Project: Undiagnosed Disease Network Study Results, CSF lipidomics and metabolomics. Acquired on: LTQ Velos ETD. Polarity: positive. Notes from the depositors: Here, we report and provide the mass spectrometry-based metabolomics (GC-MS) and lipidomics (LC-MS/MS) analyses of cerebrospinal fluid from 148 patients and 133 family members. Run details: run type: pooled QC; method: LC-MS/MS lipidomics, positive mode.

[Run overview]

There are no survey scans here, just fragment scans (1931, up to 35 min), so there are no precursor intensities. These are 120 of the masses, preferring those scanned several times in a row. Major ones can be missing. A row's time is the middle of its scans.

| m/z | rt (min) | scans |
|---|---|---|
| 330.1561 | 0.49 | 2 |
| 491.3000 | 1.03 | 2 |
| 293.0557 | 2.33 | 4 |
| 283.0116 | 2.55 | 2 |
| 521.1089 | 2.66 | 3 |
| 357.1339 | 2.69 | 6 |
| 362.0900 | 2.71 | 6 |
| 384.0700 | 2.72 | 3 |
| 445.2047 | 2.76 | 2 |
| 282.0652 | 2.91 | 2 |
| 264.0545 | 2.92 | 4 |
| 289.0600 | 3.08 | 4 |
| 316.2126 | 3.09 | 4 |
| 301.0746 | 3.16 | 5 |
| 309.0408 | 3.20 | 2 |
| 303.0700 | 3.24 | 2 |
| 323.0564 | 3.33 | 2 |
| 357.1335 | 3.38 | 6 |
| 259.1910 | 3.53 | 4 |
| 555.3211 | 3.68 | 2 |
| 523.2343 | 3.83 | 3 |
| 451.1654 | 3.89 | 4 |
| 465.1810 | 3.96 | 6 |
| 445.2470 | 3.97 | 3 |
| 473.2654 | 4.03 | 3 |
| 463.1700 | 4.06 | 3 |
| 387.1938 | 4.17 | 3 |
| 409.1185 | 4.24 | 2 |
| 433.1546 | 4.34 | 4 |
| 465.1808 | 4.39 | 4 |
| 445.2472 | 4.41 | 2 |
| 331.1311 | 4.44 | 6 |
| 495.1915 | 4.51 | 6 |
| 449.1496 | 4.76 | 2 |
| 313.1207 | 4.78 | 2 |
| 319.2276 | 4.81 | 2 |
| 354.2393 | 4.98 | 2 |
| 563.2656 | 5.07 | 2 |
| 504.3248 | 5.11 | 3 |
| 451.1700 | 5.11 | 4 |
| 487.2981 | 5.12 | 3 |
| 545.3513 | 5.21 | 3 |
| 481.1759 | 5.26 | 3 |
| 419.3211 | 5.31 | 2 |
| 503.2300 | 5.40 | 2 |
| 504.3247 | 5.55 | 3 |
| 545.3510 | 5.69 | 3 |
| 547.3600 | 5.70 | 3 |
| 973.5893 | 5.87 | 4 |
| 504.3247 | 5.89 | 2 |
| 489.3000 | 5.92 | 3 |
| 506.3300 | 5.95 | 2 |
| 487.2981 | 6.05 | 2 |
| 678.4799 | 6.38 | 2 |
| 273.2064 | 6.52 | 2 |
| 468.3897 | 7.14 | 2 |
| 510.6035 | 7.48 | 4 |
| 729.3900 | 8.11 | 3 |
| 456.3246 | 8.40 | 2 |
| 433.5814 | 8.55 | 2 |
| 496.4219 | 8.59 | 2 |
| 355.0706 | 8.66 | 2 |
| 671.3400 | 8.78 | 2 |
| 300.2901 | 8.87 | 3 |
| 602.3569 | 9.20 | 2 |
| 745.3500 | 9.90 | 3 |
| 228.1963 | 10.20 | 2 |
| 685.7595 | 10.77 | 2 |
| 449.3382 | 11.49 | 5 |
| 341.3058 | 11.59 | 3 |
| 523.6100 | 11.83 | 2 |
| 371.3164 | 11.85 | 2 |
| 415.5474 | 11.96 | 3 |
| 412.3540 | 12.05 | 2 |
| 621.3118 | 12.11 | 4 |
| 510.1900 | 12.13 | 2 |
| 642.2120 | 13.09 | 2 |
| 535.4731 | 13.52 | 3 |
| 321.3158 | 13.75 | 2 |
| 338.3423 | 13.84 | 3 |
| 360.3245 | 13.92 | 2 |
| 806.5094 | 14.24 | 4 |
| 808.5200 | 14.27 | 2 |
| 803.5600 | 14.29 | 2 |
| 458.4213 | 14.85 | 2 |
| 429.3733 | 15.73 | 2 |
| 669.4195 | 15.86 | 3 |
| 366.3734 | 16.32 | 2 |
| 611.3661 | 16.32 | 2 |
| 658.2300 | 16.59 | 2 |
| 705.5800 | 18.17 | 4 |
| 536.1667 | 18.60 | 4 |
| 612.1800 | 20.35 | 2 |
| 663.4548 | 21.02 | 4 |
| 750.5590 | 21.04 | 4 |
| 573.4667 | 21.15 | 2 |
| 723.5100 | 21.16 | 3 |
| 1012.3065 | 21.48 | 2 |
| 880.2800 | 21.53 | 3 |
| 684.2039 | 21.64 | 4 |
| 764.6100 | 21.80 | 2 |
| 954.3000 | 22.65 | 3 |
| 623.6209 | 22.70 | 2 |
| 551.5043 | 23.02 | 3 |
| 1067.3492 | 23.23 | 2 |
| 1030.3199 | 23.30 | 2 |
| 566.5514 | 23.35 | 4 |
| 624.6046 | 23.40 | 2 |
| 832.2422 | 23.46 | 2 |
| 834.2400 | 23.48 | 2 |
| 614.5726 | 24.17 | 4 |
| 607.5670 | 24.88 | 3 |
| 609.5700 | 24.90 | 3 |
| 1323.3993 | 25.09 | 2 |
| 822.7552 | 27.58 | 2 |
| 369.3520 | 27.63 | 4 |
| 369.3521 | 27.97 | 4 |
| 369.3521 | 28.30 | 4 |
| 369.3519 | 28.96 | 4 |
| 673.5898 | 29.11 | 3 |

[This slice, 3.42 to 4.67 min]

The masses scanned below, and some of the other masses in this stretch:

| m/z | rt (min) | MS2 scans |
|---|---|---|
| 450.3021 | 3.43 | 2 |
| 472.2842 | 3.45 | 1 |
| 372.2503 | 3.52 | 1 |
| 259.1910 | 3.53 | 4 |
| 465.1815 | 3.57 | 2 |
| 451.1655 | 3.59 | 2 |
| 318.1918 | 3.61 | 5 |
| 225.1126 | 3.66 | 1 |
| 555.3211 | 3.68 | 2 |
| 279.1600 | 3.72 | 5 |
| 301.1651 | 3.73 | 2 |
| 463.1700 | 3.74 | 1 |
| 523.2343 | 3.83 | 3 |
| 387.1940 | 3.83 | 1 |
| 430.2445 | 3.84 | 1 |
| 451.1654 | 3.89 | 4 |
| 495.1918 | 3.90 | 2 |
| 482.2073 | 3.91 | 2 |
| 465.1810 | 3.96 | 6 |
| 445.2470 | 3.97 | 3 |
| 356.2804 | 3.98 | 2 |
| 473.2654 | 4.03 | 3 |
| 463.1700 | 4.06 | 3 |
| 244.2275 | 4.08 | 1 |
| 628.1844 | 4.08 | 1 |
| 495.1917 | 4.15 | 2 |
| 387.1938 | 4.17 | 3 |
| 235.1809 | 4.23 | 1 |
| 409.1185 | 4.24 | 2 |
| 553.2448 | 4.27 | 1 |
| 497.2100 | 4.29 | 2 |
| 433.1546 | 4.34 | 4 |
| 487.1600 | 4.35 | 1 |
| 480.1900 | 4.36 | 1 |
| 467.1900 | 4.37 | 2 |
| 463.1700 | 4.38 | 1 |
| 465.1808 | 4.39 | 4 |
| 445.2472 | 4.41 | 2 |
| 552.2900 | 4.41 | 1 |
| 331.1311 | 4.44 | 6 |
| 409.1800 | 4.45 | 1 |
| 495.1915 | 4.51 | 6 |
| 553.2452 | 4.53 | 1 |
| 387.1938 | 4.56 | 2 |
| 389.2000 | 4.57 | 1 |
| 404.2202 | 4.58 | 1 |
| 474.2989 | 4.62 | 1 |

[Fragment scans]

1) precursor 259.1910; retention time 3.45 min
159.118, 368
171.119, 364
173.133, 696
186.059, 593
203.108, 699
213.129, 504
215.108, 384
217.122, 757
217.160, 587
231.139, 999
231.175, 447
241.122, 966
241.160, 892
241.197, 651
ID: No confident formula. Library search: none.

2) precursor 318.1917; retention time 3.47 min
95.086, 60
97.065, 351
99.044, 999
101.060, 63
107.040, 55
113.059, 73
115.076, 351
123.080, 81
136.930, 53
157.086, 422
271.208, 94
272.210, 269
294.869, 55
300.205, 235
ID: Tentative composition C15H28NO6+.
Peaks: 157.086: C8H13O3+; 123.080: C8H11O+; 115.076: C6H11O2+; 113.059: C6H9O2+; 101.060: C5H9O2+; 99.044: C5H7O2+; 97.065: C6H9O+; 95.086: C7H11+

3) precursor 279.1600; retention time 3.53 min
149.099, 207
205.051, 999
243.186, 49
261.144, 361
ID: Composition C16H23O4+; not identified further. This scan alone may not settle the call. Much of the strong signal is not assigned to this ion.

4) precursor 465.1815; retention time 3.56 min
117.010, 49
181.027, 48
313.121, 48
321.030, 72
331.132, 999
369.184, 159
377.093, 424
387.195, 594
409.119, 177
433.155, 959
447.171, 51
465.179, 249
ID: Precursor loses CH4O to 433.155, C4H8 to 409.119. Ranked ion formulas (unconfirmed): C21H29N4O6S+, score 0.12. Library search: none.

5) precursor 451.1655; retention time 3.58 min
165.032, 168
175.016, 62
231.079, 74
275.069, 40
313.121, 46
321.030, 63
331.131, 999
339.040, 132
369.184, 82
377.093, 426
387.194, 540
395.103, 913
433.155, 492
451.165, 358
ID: Precursor loses H2O to 433.155, C4H8 to 395.103. Ranked ion formulas (unconfirmed): C21H28N2O7P+, score 0.10. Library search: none.

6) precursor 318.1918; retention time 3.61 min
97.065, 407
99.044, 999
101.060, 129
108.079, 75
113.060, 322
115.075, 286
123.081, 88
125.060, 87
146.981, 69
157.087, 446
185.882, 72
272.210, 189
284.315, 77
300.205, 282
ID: Ion C15H28NO6+, likely [M+NH4]+ of C15H24O6; structure open.
Peaks: 157.087: C8H13O3+; 125.060: C7H9O2+; 123.081: C8H11O+; 115.075: C6H11O2+; 113.060: C6H9O2+; 101.060: C5H9O2+; 99.044: C5H7O2+; 97.065: C6H9O+

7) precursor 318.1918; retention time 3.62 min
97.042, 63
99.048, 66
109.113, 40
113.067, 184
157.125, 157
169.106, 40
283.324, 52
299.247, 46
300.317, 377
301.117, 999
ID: Composition C15H28NO6+; not identified further. This scan alone may not settle the call. Much of the strong signal is not assigned to this ion.

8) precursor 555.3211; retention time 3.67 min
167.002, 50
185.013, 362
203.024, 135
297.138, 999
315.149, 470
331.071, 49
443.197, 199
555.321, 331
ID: Ranked ion formulas (unconfirmed): C26H53O8P2+, score 0.18. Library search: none.

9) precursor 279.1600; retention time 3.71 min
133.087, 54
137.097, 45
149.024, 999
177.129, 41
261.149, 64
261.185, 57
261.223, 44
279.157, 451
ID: Ion C16H23O4+, likely [M+H]+ of C16H22O4; structure open.
Candidates for C16H22O4 [M+H]+, with the chance of each: Dibutyl phthalate, CCCCOC(=O)c1ccccc1C(=O)OCCCC: 27%; Diisobutyl phthalate, CC(C)COC(=O)c1ccccc1C(=O)OCC(C)C: 9%; Octyl hydrogen phthalate, CCCCCCCCOC(=O)c1ccccc1C(=O)O: 8%; other: 56%
Peaks: 279.157: C16H23O4+ (precursor); 261.149: C16H21O3+; 177.129: C12H17O+; 149.024: C8H5O3+; 137.097: C9H13O+

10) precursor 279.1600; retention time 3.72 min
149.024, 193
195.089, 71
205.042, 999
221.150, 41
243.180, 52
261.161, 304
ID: Composition C16H23O4+; not identified further. This scan alone may not settle the call. Much of the strong signal is not assigned to this ion.

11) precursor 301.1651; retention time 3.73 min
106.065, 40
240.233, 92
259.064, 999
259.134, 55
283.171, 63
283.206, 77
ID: Tentative composition C15H25O6+. This ion alone may not settle the call.

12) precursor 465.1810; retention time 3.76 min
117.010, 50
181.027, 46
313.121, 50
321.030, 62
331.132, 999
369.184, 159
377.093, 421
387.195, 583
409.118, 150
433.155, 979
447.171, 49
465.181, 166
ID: Precursor loses CH4O to 433.155, C4H8 to 409.118. No confident formula. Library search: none.

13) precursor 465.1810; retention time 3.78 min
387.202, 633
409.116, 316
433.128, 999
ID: Ranked ion formulas (unconfirmed): C29H25N2O4+, score 0.09. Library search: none.

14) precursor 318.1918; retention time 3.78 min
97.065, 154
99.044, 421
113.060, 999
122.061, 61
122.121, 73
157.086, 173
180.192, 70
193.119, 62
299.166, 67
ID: Ion C15H28NO6+, likely [M+NH4]+ of C15H24O6; structure open.
Peaks: 157.086: C8H13O3+; 113.060: C6H9O2+; 99.044: C5H7O2+; 97.065: C6H9O+

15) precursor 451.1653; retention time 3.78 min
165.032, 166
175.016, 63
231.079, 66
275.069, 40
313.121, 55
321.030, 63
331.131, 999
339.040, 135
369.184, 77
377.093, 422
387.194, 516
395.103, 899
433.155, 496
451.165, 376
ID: Precursor loses H2O to 433.155, C4H8 to 395.103. Ranked ion formulas (unconfirmed): C21H28N2O7P+, score 0.18. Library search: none.

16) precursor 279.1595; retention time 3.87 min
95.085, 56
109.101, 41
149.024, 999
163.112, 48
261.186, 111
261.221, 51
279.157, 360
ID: Ion C16H23O4+, likely [M+H]+ of C16H22O4; structure open.
Peaks: 279.157: C16H23O4+ (precursor); 163.112: C11H15O+; 149.024: C8H5O3+; 109.101: C8H13+; 95.085: C7H11+

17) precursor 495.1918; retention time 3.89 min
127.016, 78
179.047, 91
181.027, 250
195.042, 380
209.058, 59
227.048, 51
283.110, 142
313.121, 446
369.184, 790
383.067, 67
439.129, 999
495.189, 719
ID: Precursor loses C4H8 to 439.129. Ranked ion formulas (unconfirmed): C21H37O9P2+, score 0.24. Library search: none.

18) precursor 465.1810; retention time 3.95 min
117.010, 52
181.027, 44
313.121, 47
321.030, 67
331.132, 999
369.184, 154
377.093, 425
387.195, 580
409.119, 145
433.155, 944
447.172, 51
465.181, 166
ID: Precursor loses CH4O to 433.155, C4H8 to 409.119. No confident formula. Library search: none.

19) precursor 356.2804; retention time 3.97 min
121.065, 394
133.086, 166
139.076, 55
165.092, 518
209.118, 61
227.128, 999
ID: Tentatively CC(C)(C)CC(C)(C)c1ccc(OCCOCCOCCO)cc1 or a related isomer (C20H34O4, [M+NH4]+).
Candidates for C20H34O4 [M+NH4]+, with the chance of each: CC(C)(C)CC(C)(C)c1ccc(OCCOCCOCCO)cc1: 38%; CCCCCC(C)(C)c1ccc(OCCOCCOCCO)cc1: 6%; other: 56%
Peaks: 227.128: C12H19O4+; 165.092: C10H13O2+; 139.076: C8H11O2+; 121.065: C8H9O+

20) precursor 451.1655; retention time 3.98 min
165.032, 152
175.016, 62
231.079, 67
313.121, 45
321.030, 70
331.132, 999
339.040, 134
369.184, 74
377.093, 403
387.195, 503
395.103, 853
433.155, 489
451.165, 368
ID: Precursor loses H2O to 433.155, C4H8 to 395.103. Ranked ion formulas (unconfirmed): C26H28O5P+, score 0.11. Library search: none.

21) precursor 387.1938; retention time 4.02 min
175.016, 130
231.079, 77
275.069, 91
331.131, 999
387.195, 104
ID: Precursor loses C4H8 to 331.131. Ranked ion formulas (unconfirmed): C19H32O6P+, score 0.39. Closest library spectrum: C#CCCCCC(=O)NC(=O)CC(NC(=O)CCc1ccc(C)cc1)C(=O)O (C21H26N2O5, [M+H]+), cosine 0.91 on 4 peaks; too weak to name it.

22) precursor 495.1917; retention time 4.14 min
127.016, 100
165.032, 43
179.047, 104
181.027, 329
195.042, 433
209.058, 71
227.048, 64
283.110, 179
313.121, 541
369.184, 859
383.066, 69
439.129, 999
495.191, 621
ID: Precursor loses C4H8 to 439.129. Ranked ion formulas (unconfirmed): C21H37O9P2+, score 0.21. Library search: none.

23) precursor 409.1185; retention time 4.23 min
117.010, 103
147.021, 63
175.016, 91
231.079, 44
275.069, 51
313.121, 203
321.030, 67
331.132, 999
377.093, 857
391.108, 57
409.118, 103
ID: Likely metal adduct ion.

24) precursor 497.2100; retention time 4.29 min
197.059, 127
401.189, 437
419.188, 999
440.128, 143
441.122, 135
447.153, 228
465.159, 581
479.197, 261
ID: Precursor loses H2O to 479.197. Ranked ion formulas (unconfirmed): C27H33N2O5S+, score 0.35. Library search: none.

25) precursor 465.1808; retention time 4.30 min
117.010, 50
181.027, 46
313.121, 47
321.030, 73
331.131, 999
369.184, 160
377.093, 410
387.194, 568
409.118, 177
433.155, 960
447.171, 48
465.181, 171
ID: Precursor loses CH4O to 433.155, C4H8 to 409.118. No confident formula. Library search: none.

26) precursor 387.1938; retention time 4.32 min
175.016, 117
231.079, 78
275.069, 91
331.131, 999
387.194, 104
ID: Precursor loses C4H8 to 331.131. Ranked ion formulas (unconfirmed): C19H32O6P+, score 0.38. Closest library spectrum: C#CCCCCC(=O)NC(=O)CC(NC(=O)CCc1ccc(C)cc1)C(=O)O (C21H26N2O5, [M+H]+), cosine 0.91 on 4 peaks; too weak to name it.

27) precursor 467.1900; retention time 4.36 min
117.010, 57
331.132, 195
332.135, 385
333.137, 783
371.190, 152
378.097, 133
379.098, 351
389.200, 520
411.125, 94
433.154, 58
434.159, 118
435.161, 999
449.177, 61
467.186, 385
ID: Ranked ion formulas (unconfirmed): C25H25F2N4O3+, score 0.08. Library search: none.

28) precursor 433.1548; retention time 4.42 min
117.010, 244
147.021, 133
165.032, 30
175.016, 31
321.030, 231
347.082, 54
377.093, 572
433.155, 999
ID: Tentative composition C19H31O7P2+.
Candidates for C19H30O7P2 [M+H]+, with the chance of each: CC(C)(C)c1ccc(OP2(=O)OCC3(COP(=O)(O)C3)CO2)c(C(C)(C)C)c1 (in silico): 16%; other: 84%
Peaks: 433.155: C19H31O7P2+ (precursor); 377.093: C15H23O7P2+; 347.082: C14H21O6P2+; 321.030: C11H15O7P2+; 175.016: C6H8O4P+; 165.032: C5H10O4P+; 147.021: C5H8O3P+

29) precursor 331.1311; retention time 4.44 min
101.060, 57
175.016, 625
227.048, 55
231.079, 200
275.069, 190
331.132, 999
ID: Tentative composition C15H24O6P+.
Candidates for C15H23O6P [M+H]+, with the chance of each: CCCCOP(=O)(OCC1(CO)COC1)Oc1ccccc1 (in silico): 15%; other: 85%
Peaks: 331.132: C15H24O6P+ (precursor); 275.069: C11H16O6P+; 231.079: C10H16O4P+; 227.048: C10H12O4P+; 175.016: C6H8O4P+; 101.060: C5H9O2+

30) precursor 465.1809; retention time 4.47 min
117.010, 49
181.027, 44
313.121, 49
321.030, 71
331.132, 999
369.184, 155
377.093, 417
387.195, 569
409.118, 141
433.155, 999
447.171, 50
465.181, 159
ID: Precursor loses CH4O to 433.155, C4H8 to 409.118. No confident formula. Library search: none.

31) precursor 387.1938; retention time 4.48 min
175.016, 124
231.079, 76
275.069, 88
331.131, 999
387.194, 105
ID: Precursor loses C4H8 to 331.131. Ranked ion formulas (unconfirmed): C19H32O6P+, score 0.39. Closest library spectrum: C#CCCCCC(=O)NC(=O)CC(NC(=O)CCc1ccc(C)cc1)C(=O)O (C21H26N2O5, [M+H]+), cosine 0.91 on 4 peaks; too weak to name it.

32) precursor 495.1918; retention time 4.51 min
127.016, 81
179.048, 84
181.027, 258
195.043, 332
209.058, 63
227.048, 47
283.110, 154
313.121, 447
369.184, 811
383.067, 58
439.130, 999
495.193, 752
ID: Precursor loses C4H8 to 439.130. Ranked ion formulas (unconfirmed): C21H37O9P2+, score 0.24. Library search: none.

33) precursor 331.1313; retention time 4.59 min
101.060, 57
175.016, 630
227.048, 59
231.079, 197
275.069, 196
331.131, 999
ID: Tentative composition C15H24O6P+.
Candidates for C15H23O6P [M+H]+, with the chance of each: CCCCOP(=O)(OCC1(CO)COC1)Oc1ccccc1 (in silico): 15%; other: 85%
Peaks: 331.131: C15H24O6P+ (precursor); 275.069: C11H16O6P+; 231.079: C10H16O4P+; 227.048: C10H12O4P+; 175.016: C6H8O4P+; 101.060: C5H9O2+

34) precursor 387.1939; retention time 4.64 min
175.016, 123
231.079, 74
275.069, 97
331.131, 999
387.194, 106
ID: Precursor loses C4H8 to 331.131. Ranked ion formulas (unconfirmed): C19H32O6P+, score 0.39. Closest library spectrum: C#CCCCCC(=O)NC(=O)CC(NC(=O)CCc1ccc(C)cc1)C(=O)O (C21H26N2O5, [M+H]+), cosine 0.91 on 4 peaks; too weak to name it.

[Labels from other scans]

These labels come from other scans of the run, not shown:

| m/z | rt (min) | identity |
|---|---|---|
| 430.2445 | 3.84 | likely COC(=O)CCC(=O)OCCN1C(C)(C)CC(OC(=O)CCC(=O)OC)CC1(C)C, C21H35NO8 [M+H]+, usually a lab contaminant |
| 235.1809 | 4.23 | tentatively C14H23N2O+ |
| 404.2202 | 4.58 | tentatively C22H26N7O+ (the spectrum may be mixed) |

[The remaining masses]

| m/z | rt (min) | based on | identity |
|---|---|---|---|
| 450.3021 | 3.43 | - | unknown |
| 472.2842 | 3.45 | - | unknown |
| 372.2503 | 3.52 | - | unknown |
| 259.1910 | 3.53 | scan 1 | unknown |
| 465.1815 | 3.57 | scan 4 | unknown |
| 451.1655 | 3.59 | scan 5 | unknown |
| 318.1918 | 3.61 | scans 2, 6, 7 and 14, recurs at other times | probably C15H24O6 [M+NH4]+ (perhaps background, or a peak's tail) |
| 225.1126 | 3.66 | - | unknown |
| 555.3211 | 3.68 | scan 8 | unknown |
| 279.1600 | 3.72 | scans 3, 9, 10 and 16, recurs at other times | probably C16H22O4 [M+H]+ (perhaps background, or a peak's tail) |
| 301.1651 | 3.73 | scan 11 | tentatively C15H25O6+ |
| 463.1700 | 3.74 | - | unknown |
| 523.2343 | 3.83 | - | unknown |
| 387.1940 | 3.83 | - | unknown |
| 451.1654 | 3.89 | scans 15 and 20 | unknown |
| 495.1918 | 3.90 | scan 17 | unknown |
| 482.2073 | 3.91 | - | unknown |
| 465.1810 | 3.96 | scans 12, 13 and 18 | unknown |
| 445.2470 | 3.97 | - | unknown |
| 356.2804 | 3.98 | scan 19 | tentatively CC(C)(C)CC(C)(C)c1ccc(OCCOCCOCCO)cc1 or an isomer, C20H34O4 [M+NH4]+, usually a lab contaminant |
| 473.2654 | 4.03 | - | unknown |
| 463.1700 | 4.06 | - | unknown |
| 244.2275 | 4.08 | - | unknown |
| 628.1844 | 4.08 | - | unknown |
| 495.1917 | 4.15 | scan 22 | unknown |
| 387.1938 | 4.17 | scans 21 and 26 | unknown |
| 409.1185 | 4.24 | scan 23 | probably a metal adduct ion |
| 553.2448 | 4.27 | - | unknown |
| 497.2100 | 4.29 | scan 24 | unknown |
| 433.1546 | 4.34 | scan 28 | tentatively C19H31O7P2+ |
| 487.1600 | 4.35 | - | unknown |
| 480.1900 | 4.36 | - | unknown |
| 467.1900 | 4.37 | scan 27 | unknown |
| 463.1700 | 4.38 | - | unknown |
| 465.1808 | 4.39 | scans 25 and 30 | unknown |
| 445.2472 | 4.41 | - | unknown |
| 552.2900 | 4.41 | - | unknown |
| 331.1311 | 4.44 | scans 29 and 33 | tentatively C15H24O6P+ |
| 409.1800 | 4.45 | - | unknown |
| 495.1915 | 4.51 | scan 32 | unknown |
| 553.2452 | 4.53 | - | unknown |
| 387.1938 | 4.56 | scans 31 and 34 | unknown |
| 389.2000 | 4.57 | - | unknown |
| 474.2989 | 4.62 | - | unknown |